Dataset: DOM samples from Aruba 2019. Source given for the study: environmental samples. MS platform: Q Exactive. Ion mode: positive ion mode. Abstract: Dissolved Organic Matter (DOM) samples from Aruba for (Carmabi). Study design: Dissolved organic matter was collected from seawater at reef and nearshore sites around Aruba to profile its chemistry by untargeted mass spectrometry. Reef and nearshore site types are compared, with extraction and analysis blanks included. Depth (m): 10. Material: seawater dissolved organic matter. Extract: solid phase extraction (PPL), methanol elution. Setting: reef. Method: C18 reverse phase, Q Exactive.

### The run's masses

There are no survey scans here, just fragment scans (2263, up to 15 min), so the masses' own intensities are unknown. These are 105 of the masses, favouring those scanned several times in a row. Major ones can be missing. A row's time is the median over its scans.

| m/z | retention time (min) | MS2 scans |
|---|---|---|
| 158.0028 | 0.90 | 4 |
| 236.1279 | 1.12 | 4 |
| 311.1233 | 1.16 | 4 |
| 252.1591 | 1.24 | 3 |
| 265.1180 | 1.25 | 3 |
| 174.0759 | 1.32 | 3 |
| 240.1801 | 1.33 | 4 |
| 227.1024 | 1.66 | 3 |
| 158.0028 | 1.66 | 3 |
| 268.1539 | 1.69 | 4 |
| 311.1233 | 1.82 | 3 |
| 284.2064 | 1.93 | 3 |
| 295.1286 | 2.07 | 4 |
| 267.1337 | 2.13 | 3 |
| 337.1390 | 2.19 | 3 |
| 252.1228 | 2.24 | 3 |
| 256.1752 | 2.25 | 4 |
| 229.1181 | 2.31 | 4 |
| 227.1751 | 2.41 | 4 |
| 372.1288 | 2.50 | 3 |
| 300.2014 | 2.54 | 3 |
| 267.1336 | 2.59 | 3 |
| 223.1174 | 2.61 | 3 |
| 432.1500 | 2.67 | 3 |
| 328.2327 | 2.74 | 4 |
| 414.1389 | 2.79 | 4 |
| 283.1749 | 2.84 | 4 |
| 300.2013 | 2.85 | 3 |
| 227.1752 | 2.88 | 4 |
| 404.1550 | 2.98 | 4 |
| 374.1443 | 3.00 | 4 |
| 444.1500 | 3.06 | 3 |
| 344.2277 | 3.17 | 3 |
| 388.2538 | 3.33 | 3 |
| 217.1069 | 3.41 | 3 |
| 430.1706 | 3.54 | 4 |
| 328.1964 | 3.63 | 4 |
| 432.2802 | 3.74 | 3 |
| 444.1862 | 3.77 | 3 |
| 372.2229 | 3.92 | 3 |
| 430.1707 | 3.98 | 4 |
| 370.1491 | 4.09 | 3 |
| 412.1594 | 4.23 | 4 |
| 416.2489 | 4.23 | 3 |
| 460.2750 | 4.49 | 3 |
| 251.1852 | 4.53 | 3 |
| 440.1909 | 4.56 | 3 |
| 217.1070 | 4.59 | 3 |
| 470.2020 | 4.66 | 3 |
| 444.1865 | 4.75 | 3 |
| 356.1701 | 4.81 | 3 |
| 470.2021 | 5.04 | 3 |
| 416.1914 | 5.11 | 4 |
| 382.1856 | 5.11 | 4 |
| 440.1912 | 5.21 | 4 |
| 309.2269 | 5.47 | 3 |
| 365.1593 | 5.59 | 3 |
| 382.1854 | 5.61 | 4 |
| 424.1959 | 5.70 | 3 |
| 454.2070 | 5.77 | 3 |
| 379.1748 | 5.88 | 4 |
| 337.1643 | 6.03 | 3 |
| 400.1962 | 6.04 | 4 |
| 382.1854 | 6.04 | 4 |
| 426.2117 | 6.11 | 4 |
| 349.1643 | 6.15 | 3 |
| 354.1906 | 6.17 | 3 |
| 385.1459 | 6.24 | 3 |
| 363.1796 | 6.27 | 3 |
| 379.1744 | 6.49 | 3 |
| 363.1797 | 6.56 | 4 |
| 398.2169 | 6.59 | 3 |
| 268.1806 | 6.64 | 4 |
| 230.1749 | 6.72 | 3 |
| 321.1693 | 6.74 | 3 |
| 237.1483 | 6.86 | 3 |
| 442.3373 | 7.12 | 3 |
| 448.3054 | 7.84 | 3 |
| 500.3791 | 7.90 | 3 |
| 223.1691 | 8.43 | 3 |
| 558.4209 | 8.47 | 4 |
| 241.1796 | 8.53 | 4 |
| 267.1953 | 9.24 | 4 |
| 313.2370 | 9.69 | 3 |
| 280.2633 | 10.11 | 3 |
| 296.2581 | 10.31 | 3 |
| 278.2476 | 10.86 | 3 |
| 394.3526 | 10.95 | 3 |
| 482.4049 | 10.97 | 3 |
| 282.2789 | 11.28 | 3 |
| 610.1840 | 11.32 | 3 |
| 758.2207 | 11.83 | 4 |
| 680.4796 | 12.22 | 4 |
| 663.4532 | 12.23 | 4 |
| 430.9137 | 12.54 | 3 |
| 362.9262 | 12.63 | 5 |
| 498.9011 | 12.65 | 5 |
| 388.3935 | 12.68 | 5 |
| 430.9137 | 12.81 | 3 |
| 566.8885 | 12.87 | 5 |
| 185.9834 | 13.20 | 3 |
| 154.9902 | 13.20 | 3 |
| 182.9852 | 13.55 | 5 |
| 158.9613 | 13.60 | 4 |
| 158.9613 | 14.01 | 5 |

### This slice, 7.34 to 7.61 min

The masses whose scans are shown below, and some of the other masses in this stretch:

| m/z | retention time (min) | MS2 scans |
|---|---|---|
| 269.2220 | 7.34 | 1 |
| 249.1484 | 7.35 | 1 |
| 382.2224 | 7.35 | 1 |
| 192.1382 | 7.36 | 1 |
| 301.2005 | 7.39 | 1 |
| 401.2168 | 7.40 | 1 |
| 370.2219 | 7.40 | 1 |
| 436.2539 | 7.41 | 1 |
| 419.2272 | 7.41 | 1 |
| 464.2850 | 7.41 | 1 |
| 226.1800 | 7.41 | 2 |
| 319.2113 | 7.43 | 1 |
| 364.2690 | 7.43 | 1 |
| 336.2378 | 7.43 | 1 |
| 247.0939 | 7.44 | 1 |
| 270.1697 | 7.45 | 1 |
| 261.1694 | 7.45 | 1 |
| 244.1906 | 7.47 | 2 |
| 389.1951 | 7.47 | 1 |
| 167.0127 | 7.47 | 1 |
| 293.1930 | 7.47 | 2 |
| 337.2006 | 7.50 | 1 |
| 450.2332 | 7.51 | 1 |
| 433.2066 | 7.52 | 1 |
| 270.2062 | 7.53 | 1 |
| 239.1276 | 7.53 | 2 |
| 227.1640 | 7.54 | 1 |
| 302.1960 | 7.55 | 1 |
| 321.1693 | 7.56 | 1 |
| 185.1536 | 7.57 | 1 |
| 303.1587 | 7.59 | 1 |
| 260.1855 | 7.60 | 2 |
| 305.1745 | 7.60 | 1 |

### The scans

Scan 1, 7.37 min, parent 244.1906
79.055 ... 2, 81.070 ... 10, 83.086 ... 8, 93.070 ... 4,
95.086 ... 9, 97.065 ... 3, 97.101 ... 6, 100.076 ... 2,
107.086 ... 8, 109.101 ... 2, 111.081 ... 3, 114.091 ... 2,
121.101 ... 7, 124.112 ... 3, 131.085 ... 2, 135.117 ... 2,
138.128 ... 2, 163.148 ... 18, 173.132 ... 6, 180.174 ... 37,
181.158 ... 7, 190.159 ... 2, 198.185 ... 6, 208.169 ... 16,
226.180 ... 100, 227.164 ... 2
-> Likely formula C13H25NO3 ([M+H]+, ion C13H26NO3+).
Possible structures for C13H25NO3 [M+H]+ (probability):
13-amino-13-oxotridecanoic acid, NC(=O)CCCCCCCCCCCC(=O)O (in silico): 0.21
none of these: 0.79
Peak assignments:
m/z 81.070 C6H9+
m/z 83.086 C6H11+
m/z 93.070 C7H9+
m/z 95.086 C7H11+
m/z 97.101 C7H13+
m/z 107.086 C8H11+
m/z 121.101 C9H13+
m/z 163.148 C12H19+
m/z 173.132 C13H17+
m/z 180.174 C12H22N+ (CH2O2 + H2O lost)
m/z 181.158 C12H21O+ (CH5NO2 lost)
m/z 198.185 C12H24NO+ (CH2O2 lost)
m/z 208.169 C13H22NO+ (2 H2O lost)
m/z 226.180 C13H24NO2+ (H2O lost)

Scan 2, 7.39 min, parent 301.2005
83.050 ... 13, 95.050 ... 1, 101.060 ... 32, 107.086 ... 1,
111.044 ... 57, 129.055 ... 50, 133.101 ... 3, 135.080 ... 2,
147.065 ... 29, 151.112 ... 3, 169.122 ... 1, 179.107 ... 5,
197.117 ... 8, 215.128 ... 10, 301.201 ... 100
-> Ion formula C16H29O5+; adduct and structure open.
Peak assignments:
m/z 83.050 C5H7O+
m/z 101.060 C5H9O2+
m/z 111.044 C6H7O2+
m/z 129.055 C6H9O3+
m/z 133.101 C10H13+
m/z 147.065 C6H11O4+
m/z 151.112 C10H15O+
m/z 197.117 C11H17O3+
m/z 215.128 C11H19O4+ (C5H10O lost)
m/z 301.201 C16H29O5+ precursor

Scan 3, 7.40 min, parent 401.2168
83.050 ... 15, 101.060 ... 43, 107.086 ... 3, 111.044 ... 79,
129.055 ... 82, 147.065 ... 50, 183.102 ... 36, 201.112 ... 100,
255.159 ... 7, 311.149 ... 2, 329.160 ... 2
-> Ion formula C20H33O8+; adduct and structure open. Class: Carboxylic acids and derivatives.
Peak assignments:
m/z 83.050 C5H7O+
m/z 101.060 C5H9O2+
m/z 111.044 C6H7O2+
m/z 129.055 C6H9O3+
m/z 147.065 C6H11O4+
m/z 183.102 C10H15O3+
m/z 201.112 C10H17O4+
m/z 255.159 C14H23O4+

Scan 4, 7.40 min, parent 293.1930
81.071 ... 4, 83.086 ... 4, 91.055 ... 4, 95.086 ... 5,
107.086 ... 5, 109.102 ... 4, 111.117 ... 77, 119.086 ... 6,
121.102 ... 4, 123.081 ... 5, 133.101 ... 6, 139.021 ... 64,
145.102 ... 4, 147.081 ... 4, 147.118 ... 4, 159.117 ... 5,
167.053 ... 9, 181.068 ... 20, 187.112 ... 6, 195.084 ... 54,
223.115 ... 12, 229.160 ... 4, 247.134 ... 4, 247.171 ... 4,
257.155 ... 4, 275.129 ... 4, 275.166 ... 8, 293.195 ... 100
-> Best ion formula, uncertain: C18H29OS+. This scan alone may not settle the call.
Peak assignments:
m/z 81.071 C6H9+
m/z 83.086 C6H11+
m/z 91.055 C7H7+
m/z 95.086 C7H11+
m/z 107.086 C8H11+
m/z 109.102 C8H13+
m/z 111.117 C8H15+
m/z 119.086 C9H11+
m/z 121.102 C9H13+
m/z 123.081 C8H11O+
m/z 133.101 C10H13+
m/z 139.021 C7H7OS+
m/z 145.102 C11H13+
m/z 147.081 C10H11O+
m/z 147.118 C11H15+
m/z 159.117 C12H15+
m/z 167.053 C9H11OS+
m/z 181.068 C10H13OS+
m/z 187.112 C13H15O+
m/z 195.084 C11H15OS+ (C7H14 lost)
m/z 223.115 C13H19OS+ (C5H10 lost)
m/z 293.195 C18H29OS+ precursor

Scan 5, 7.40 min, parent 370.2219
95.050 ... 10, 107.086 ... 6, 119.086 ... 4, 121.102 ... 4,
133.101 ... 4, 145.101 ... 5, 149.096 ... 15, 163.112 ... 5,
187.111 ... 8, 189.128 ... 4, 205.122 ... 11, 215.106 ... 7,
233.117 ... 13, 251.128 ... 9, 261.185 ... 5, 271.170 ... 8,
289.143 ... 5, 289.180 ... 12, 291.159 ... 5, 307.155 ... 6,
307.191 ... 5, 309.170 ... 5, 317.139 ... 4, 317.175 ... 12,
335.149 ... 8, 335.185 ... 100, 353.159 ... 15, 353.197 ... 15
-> Likely formula C19H28O6 ([M+NH4]+, ion C19H32NO6+).
Peak assignments:
m/z 95.050 C6H7O+
m/z 107.086 C8H11+
m/z 119.086 C9H11+
m/z 121.102 C9H13+
m/z 133.101 C10H13+
m/z 145.101 C11H13+
m/z 149.096 C10H13O+
m/z 163.112 C11H15O+
m/z 187.111 C13H15O+
m/z 189.128 C13H17O+
m/z 205.122 C13H17O2+
m/z 251.128 C14H19O4+
m/z 261.185 C17H25O2+
m/z 271.170 C18H23O2+
m/z 289.143 C17H21O4+
m/z 289.180 C18H25O3+
m/z 291.159 C17H23O4+
m/z 307.155 C17H23O5+
m/z 307.191 C18H27O4+ (CH5NO2 lost)
m/z 309.170 C17H25O5+ (C2H7NO lost)
m/z 317.175 C19H25O4+ (2 H2O + NH3 lost)
m/z 335.185 C19H27O5+ (H2O + NH3 lost)
m/z 353.197 C19H29O6+ (NH3 lost)

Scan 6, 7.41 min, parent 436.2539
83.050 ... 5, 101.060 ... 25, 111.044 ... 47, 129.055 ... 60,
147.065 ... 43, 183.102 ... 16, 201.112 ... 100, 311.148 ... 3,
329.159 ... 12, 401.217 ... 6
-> Likely (AA-BD)2 linear, O=C(O)CCCCC(=O)OCCCCOC(=O)CCCCC(=O)OCCCCO (C20H34O9, [M+NH4]+).
Possible structures for C20H34O9 [M+NH4]+ (probability):
(AA-BD)2 linear, O=C(O)CCCCC(=O)OCCCCOC(=O)CCCCC(=O)OCCCCO: 0.82
none of these: 0.18
Peak assignments:
m/z 83.050 C5H7O+
m/z 101.060 C5H9O2+ (*CCCCC(=O)O)
m/z 111.044 C6H7O2+
m/z 129.055 C6H9O3+
m/z 147.065 C6H11O4+ (*OC(=O)CCCCC(=O)O)
m/z 183.102 C10H15O3+
m/z 201.112 C10H17O4+
m/z 401.217 C20H33O8+ (H2O + NH3 lost)

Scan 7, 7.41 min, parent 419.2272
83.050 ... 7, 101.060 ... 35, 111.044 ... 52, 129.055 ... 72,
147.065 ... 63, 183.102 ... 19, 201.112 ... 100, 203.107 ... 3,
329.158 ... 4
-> Comes out with scan 6, and the two masses fit one molecule, C20H34O9, as [M+NH4]+ there and [M+H]+ here. [M+H]+ of C20H34O9. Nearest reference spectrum (AA-BD)2 linear, O=C(O)CCCCC(=O)OCCCCOC(=O)CCCCC(=O)OCCCCO; the fit is partial, so an isomer is as likely.
Peak assignments:
m/z 83.050 C5H7O+
m/z 101.060 C5H9O2+
m/z 111.044 C6H7O2+
m/z 129.055 C6H9O3+
m/z 147.065 C6H11O4+
m/z 183.102 C10H15O3+
m/z 201.112 C10H17O4+

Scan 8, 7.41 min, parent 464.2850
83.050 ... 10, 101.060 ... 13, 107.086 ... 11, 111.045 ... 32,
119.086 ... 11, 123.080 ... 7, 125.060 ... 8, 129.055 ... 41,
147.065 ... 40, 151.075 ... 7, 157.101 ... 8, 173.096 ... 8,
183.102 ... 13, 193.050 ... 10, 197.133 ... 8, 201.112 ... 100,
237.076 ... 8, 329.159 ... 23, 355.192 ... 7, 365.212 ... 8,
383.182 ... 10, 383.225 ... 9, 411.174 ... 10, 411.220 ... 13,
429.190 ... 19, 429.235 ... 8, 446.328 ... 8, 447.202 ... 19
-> Likely formula C22H38O9 ([M+NH4]+, ion C22H42NO9+).
Peak assignments:
m/z 83.050 C5H7O+
m/z 101.060 C5H9O2+
m/z 107.086 C8H11+
m/z 111.045 C6H7O2+
m/z 119.086 C9H11+
m/z 123.080 C8H11O+
m/z 125.060 C7H9O2+
m/z 129.055 C6H9O3+
m/z 147.065 C6H11O4+
m/z 151.075 C9H11O2+
m/z 157.101 C12H13+
m/z 173.096 C12H13O+
m/z 183.102 C10H15O3+
m/z 193.050 C10H9O4+
m/z 197.133 C15H17+
m/z 201.112 C10H17O4+
m/z 237.076 C12H13O5+

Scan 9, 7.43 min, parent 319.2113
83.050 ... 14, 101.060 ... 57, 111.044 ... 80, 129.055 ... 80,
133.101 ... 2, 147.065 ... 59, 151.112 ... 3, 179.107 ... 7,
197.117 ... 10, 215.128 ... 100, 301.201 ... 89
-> Likely formula C16H30O6 ([M+H]+, ion C16H31O6+).
Possible structures for C16H30O6 [M+H]+ (probability):
bis(3-hydroxy-2,2-dimethylpropyl) hexanedioate, CC(C)(CO)COC(=O)CCCCC(=O)OCC(C)(C)CO: 0.21
bis(5-hydroxypentyl) hexanedioate, O=C(CCCCC(=O)OCCCCCO)OCCCCCO: 0.05
none of these: 0.74
Peak assignments:
m/z 83.050 C5H7O+
m/z 101.060 C5H9O2+
m/z 111.044 C6H7O2+
m/z 129.055 C6H9O3+
m/z 147.065 C6H11O4+
m/z 215.128 C11H19O4+
m/z 301.201 C16H29O5+ (H2O lost)

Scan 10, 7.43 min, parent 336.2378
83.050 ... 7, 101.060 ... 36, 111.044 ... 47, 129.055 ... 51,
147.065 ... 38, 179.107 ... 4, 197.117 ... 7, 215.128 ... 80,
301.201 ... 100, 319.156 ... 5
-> Comes out with scan 9, and together they fit one molecule, C16H30O6, as [M+H]+ there and [M+NH4]+ here. So this ion is probably C16H34NO6+.
Possible structures for C16H30O6 [M+NH4]+ (probability):
bis(5-hydroxypentyl) hexanedioate, O=C(CCCCC(=O)OCCCCCO)OCCCCCO: 0.09
bis(3-hydroxy-2,2-dimethylpropyl) hexanedioate, CC(C)(CO)COC(=O)CCCCC(=O)OCC(C)(C)CO: 0.07
bis(4-hydroxy-2-methylbutan-2-yl) hexanedioate, CC(C)(CCO)OC(=O)CCCCC(=O)OC(C)(C)CCO: 0.03
none of these: 0.81
Peak assignments:
m/z 83.050 C5H7O+
m/z 101.060 C5H9O2+
m/z 111.044 C6H7O2+
m/z 129.055 C6H9O3+
m/z 147.065 C6H11O4+
m/z 179.107 C11H15O2+
m/z 301.201 C16H29O5+ (H2O + NH3 lost)

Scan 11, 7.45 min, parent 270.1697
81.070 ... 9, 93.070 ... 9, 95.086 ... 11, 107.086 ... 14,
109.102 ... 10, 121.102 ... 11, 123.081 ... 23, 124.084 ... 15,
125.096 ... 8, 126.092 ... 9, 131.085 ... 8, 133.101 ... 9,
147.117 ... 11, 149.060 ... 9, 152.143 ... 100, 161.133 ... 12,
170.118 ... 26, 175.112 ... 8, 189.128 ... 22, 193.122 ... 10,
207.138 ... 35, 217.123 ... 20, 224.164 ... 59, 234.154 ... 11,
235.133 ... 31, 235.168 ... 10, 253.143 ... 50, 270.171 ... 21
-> Ion formula C14H24NO4+; adduct and structure open.
Peak assignments:
m/z 81.070 C6H9+
m/z 93.070 C7H9+
m/z 95.086 C7H11+
m/z 107.086 C8H11+
m/z 109.102 C8H13+
m/z 121.102 C9H13+
m/z 123.081 C8H11O+
m/z 125.096 C8H13O+
m/z 126.092 C7H12NO+
m/z 131.085 C10H11+
m/z 133.101 C10H13+
m/z 147.117 C11H15+
m/z 152.143 C10H18N+
m/z 161.133 C12H17+
m/z 170.118 C9H16NO2+
m/z 175.112 C12H15O+
m/z 189.128 C13H17O+
m/z 193.122 C12H17O2+ (C2H7NO2 lost)
m/z 207.138 C13H19O2+ (CH5NO2 lost)
m/z 217.123 C14H17O2+ (2 H2O + NH3 lost)
m/z 224.164 C13H22NO2+ (CH2O2 lost)
m/z 235.133 C14H19O3+ (H2O + NH3 lost)
m/z 270.171 C14H24NO4+ precursor

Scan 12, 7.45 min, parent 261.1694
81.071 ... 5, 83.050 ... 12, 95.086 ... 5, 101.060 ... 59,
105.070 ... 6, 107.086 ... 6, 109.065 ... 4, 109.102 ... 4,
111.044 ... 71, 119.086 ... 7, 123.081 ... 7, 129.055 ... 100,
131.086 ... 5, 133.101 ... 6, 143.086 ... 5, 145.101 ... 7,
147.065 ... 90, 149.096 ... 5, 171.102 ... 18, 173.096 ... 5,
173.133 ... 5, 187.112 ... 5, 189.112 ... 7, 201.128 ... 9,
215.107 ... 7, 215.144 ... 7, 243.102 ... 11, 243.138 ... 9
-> Likely formula C13H24O5 ([M+H]+, ion C13H25O5+).
Peak assignments:
m/z 81.071 C6H9+
m/z 83.050 C5H7O+
m/z 95.086 C7H11+
m/z 101.060 C5H9O2+
m/z 105.070 C8H9+
m/z 107.086 C8H11+
m/z 109.102 C8H13+
m/z 111.044 C6H7O2+
m/z 119.086 C9H11+
m/z 123.081 C8H11O+
m/z 129.055 C6H9O3+
m/z 131.086 C10H11+
m/z 133.101 C10H13+
m/z 143.086 C11H11+
m/z 145.101 C11H13+
m/z 147.065 C6H11O4+
m/z 149.096 C10H13O+
m/z 171.102 C9H15O3+ (C4H10O2 lost)
m/z 173.096 C12H13O+
m/z 189.112 C9H17O4+ (C4H8O lost)

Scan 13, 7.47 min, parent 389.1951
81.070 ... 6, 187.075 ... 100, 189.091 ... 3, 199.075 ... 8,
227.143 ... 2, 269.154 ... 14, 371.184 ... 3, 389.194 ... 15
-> Ion formula C22H29O6+; adduct and structure open.
Peak assignments:
m/z 81.070 C6H9+
m/z 187.075 C12H11O2+
m/z 199.075 C13H11O2+
m/z 269.154 C18H21O2+
m/z 389.194 C22H29O6+ precursor

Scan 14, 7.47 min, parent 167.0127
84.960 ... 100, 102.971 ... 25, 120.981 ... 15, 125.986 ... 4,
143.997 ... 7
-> Likely inorganic or metal-containing ion.

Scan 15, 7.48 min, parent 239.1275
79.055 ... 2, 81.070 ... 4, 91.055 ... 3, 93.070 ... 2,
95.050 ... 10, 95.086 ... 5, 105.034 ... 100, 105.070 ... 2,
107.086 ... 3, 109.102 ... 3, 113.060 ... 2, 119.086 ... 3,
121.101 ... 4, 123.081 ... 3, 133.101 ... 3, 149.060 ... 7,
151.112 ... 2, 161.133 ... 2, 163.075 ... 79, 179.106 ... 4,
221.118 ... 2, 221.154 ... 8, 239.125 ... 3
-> Likely formula C13H18O4 ([M+H]+, ion C13H19O4+).
Peak assignments:
m/z 95.050 C6H7O+
m/z 95.086 C7H11+
m/z 105.034 C7H5O+
m/z 149.060 C9H9O2+ (C4H10O2 lost)
m/z 163.075 C10H11O2+ (C3H8O2 lost)

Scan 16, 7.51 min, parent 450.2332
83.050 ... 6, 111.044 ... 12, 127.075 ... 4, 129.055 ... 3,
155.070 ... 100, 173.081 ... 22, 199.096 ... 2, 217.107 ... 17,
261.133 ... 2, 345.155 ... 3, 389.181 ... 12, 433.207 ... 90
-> Likely 1,4,7,14,17,20-hexaoxacyclohexacosane-8,13,21,26-tetrone, O=C1CCCCC(=O)OCCOCCOC(=O)CCCCC(=O)OCCOCCO1 (C20H32O10, [M+NH4]+). Class: Carboxylic acids and derivatives.
Possible structures for C20H32O10 [M+NH4]+ (probability):
1,4,7,14,17,20-hexaoxacyclohexacosane-8,13,21,26-tetrone, O=C1CCCCC(=O)OCCOCCOC(=O)CCCCC(=O)OCCOCCO1: 0.73
none of these: 0.27
Peak assignments:
m/z 83.050 C5H7O+
m/z 111.044 C6H7O2+
m/z 155.070 C8H11O3+
m/z 173.081 C8H13O4+
m/z 217.107 C10H17O5+
m/z 389.181 C18H29O9+ (C2H7NO lost)
m/z 433.207 C20H33O10+ (NH3 lost)

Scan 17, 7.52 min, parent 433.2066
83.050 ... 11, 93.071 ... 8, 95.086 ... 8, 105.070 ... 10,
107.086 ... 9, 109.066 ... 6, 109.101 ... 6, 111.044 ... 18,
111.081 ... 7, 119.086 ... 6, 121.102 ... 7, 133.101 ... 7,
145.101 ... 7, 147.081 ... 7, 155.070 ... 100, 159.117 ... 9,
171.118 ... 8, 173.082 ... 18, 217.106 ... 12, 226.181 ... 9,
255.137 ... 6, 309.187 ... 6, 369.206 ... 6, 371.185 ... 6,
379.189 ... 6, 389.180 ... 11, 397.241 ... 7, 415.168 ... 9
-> Comes out with scan 16, and the two masses fit one molecule, C20H32O10, as [M+NH4]+ there and [M+H]+ here. Tentatively 1,4,7,14,17,20-hexaoxacyclohexacosane-8,13,21,26-tetrone, O=C1CCCCC(=O)OCCOCCOC(=O)CCCCC(=O)OCCOCCO1 or a related isomer (C20H32O10, [M+H]+).
Possible structures for C20H32O10 [M+H]+ (probability):
1,4,7,14,17,20-hexaoxacyclohexacosane-8,13,21,26-tetrone, O=C1CCCCC(=O)OCCOCCOC(=O)CCCCC(=O)OCCOCCO1: 0.37
none of these: 0.63
Peak assignments:
m/z 83.050 C5H7O+
m/z 93.071 C7H9+
m/z 95.086 C7H11+
m/z 105.070 C8H9+
m/z 107.086 C8H11+
m/z 109.066 C7H9O+
m/z 109.101 C8H13+
m/z 111.044 C6H7O2+
m/z 111.081 C7H11O+
m/z 119.086 C9H11+
m/z 121.102 C9H13+
m/z 133.101 C10H13+
m/z 145.101 C11H13+
m/z 147.081 C10H11O+
m/z 155.070 C8H11O3+
m/z 159.117 C12H15+
m/z 171.118 C13H15+
m/z 173.082 C8H13O4+
m/z 217.106 C10H17O5+
m/z 255.137 C17H19O2+
m/z 389.180 C18H29O9+ (C2H4O lost)

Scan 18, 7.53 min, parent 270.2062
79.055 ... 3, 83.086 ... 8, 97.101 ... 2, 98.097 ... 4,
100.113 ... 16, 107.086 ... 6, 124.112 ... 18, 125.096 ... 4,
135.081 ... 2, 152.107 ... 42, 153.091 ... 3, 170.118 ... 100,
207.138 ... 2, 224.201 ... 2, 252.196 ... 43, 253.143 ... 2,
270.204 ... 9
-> Likely formula C15H27NO3 ([M+H]+, ion C15H28NO3+).
Peak assignments:
m/z 83.086 C6H11+
m/z 100.113 C6H14N+
m/z 107.086 C8H11+
m/z 124.112 C8H14N+
m/z 152.107 C9H14NO+
m/z 170.118 C9H16NO2+
m/z 252.196 C15H26NO2+ (H2O lost)
m/z 270.204 C15H28NO3+ precursor

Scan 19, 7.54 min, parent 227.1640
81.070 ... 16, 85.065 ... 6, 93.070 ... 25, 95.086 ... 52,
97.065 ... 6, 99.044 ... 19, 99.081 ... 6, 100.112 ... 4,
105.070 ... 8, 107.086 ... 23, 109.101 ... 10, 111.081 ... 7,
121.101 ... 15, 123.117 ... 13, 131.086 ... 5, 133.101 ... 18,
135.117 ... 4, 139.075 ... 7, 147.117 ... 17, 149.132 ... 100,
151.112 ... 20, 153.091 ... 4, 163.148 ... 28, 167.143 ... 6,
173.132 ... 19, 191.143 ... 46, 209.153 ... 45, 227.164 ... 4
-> Appears at about the same time as scan 1, and the two masses fit one molecule, C13H25NO3, as [M+H]+ there and [M+H-NH3]+ here. So this ion is probably C13H23O3+.
Peak assignments:
m/z 81.070 C6H9+
m/z 85.065 C5H9O+
m/z 93.070 C7H9+
m/z 95.086 C7H11+
m/z 97.065 C6H9O+
m/z 99.044 C5H7O2+
m/z 99.081 C6H11O+
m/z 105.070 C8H9+
m/z 107.086 C8H11+
m/z 109.101 C8H13+
m/z 111.081 C7H11O+
m/z 121.101 C9H13+
m/z 123.117 C9H15+
m/z 131.086 C10H11+
m/z 133.101 C10H13+
m/z 135.117 C10H15+ (C3H8O3 lost)
m/z 139.075 C8H11O2+ (C5H12O lost)
m/z 147.117 C11H15+
m/z 149.132 C11H17+ (C2H6O3 lost)
m/z 151.112 C10H15O+ (C3H8O2 lost)
m/z 153.091 C9H13O2+ (C4H10O lost)
m/z 163.148 C12H19+ (CH2O2 + H2O lost)
m/z 167.143 C11H19O+ (C2H4O2 lost)
m/z 173.132 C13H17+ (3 H2O lost)
m/z 191.143 C13H19O+ (2 H2O lost)
m/z 209.153 C13H21O2+ (H2O lost)
m/z 227.164 C13H23O3+ precursor

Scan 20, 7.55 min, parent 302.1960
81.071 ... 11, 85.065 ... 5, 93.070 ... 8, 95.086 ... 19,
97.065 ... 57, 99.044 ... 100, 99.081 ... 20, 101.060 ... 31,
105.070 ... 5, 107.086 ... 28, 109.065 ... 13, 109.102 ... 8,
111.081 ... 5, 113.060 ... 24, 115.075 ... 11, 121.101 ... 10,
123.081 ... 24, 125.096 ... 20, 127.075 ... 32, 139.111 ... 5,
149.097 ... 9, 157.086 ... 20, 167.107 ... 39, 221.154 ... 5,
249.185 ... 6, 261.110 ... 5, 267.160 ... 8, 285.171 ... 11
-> Ion formula C15H28NO5+; adduct and structure open.
Peak assignments:
m/z 81.071 C6H9+
m/z 85.065 C5H9O+
m/z 93.070 C7H9+
m/z 95.086 C7H11+
m/z 97.065 C6H9O+
m/z 99.044 C5H7O2+
m/z 99.081 C6H11O+
m/z 101.060 C5H9O2+
m/z 105.070 C8H9+
m/z 107.086 C8H11+
m/z 109.065 C7H9O+
m/z 109.102 C8H13+
m/z 111.081 C7H11O+
m/z 113.060 C6H9O2+
m/z 115.075 C6H11O2+
m/z 121.101 C9H13+
m/z 123.081 C8H11O+
m/z 125.096 C8H13O+
m/z 127.075 C7H11O2+
m/z 139.111 C9H15O+
m/z 149.097 C10H13O+
m/z 157.086 C8H13O3+
m/z 167.107 C10H15O2+
m/z 221.154 C14H21O2+
m/z 267.160 C15H23O4+ (H2O + NH3 lost)

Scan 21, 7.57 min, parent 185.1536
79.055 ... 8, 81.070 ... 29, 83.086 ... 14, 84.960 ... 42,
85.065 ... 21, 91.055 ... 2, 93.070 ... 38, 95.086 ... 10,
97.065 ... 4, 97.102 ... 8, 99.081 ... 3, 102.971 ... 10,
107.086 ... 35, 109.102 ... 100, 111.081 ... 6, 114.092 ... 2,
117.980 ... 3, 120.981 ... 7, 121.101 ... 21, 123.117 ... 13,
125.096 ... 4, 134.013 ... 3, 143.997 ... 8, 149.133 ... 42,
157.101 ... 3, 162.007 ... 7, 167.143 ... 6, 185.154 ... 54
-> Likely formula C11H20O2 ([M+H]+, ion C11H21O2+).
Peak assignments:
m/z 79.055 C6H7+
m/z 81.070 C6H9+
m/z 83.086 C6H11+
m/z 85.065 C5H9O+
m/z 93.070 C7H9+
m/z 95.086 C7H11+ (C4H10O2 lost)
m/z 97.065 C6H9O+ (C5H12O lost)
m/z 97.102 C7H13+ (C4H8O2 lost)
m/z 107.086 C8H11+
m/z 109.102 C8H13+ (C3H8O2 lost)
m/z 111.081 C7H11O+ (C4H10O lost)
m/z 121.101 C9H13+
m/z 123.117 C9H15+ (C2H6O2 lost)
m/z 149.133 C11H17+ (2 H2O lost)
m/z 167.143 C11H19O+ (H2O lost)
m/z 185.154 C11H21O2+ precursor

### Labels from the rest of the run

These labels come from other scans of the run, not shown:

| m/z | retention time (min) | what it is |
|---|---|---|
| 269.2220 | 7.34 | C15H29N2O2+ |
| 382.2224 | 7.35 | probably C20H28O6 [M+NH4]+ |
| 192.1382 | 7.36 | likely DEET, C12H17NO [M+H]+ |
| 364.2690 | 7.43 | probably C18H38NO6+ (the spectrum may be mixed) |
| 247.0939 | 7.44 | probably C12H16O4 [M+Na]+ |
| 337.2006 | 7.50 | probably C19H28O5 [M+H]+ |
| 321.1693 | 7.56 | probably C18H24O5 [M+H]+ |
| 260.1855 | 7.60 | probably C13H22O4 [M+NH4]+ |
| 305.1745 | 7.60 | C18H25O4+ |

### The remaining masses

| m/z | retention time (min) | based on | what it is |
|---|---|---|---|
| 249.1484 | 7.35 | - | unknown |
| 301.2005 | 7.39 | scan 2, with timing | probably [M+H-H2O]+ of the molecule that gives 319.2113 (C16H30O6) |
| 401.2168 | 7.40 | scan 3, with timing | probably [M+H-H2O]+ of the molecule that gives 436.2539 (likely (AA-BD)2 linear), usually a lab contaminant |
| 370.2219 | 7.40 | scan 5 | probably C19H28O6 [M+NH4]+ |
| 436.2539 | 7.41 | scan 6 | likely (AA-BD)2 linear, C20H34O9 [M+NH4]+, usually a lab contaminant |
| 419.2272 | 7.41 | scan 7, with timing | probably [M+H]+ of the molecule that gives 436.2539 (likely (AA-BD)2 linear), usually a lab contaminant |
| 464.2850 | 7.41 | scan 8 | probably C22H38O9 [M+NH4]+ |
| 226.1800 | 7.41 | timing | probably [M+H-H2O]+ of the molecule that gives 244.1906 (C13H25NO3) |
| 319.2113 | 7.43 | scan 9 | probably C16H30O6 [M+H]+ |
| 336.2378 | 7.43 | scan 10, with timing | probably [M+NH4]+ of the molecule that gives 319.2113 (C16H30O6) |
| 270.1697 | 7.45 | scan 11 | C14H24NO4+ |
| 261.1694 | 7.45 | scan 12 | probably C13H24O5 [M+H]+ |
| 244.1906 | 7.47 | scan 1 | probably C13H25NO3 [M+H]+ |
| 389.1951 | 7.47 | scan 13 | C22H29O6+ |
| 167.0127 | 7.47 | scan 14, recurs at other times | probably an inorganic or metal-containing ion (perhaps background, or a peak's tail) |
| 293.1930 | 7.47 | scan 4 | tentatively C18H29OS+ |
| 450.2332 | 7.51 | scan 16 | likely 1,4,7,14,17,20-hexaoxacyclohexacosane-8,13,21,26-tetrone, C20H32O10 [M+NH4]+, usually a lab contaminant |
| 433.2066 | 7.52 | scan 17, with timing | probably [M+H]+ of the molecule that gives 450.2332 (C20H32O10), usually a lab contaminant |
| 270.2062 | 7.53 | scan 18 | probably C15H27NO3 [M+H]+ |
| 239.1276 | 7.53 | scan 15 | probably C13H18O4 [M+H]+ |
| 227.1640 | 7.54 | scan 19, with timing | probably [M+H-NH3]+ of the molecule that gives 244.1906 (C13H25NO3) |
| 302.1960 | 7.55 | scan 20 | C15H28NO5+ |
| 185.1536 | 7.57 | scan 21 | probably C11H20O2 [M+H]+ |
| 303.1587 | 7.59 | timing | probably [M+H-H2O]+ of the molecule that gives 321.1693 (C18H24O5) |

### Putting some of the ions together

- At 7.41 min, 3 masses probably come from one molecule, likely (AA-BD)2 linear (C20H34O9), usually a lab contaminant: 436.2539 [M+NH4]+, 419.2272 [M+H]+ and 401.2168 [M+H-H2O]+.
- At 7.43 min, 3 masses probably come from one molecule, C16H30O6: 319.2113 [M+H]+, 336.2378 [M+NH4]+ and 301.2005 [M+H-H2O]+.
- At 7.47 min, 3 masses probably come from one molecule, C13H25NO3: 244.1906 [M+H]+, 226.1800 [M+H-H2O]+ and 227.1640 [M+H-NH3]+.
- At 7.51 min, 2 masses probably come from one molecule, likely 1,4,7,14,17,20-hexaoxacyclohexacosane-8,13,21,26-tetrone (C20H32O10), usually a lab contaminant: 450.2332 [M+NH4]+ and 433.2066 [M+H]+.
- At 7.56 min, 2 masses probably come from one molecule, C18H24O5: 321.1693 [M+H]+ and 303.1587 [M+H-H2O]+.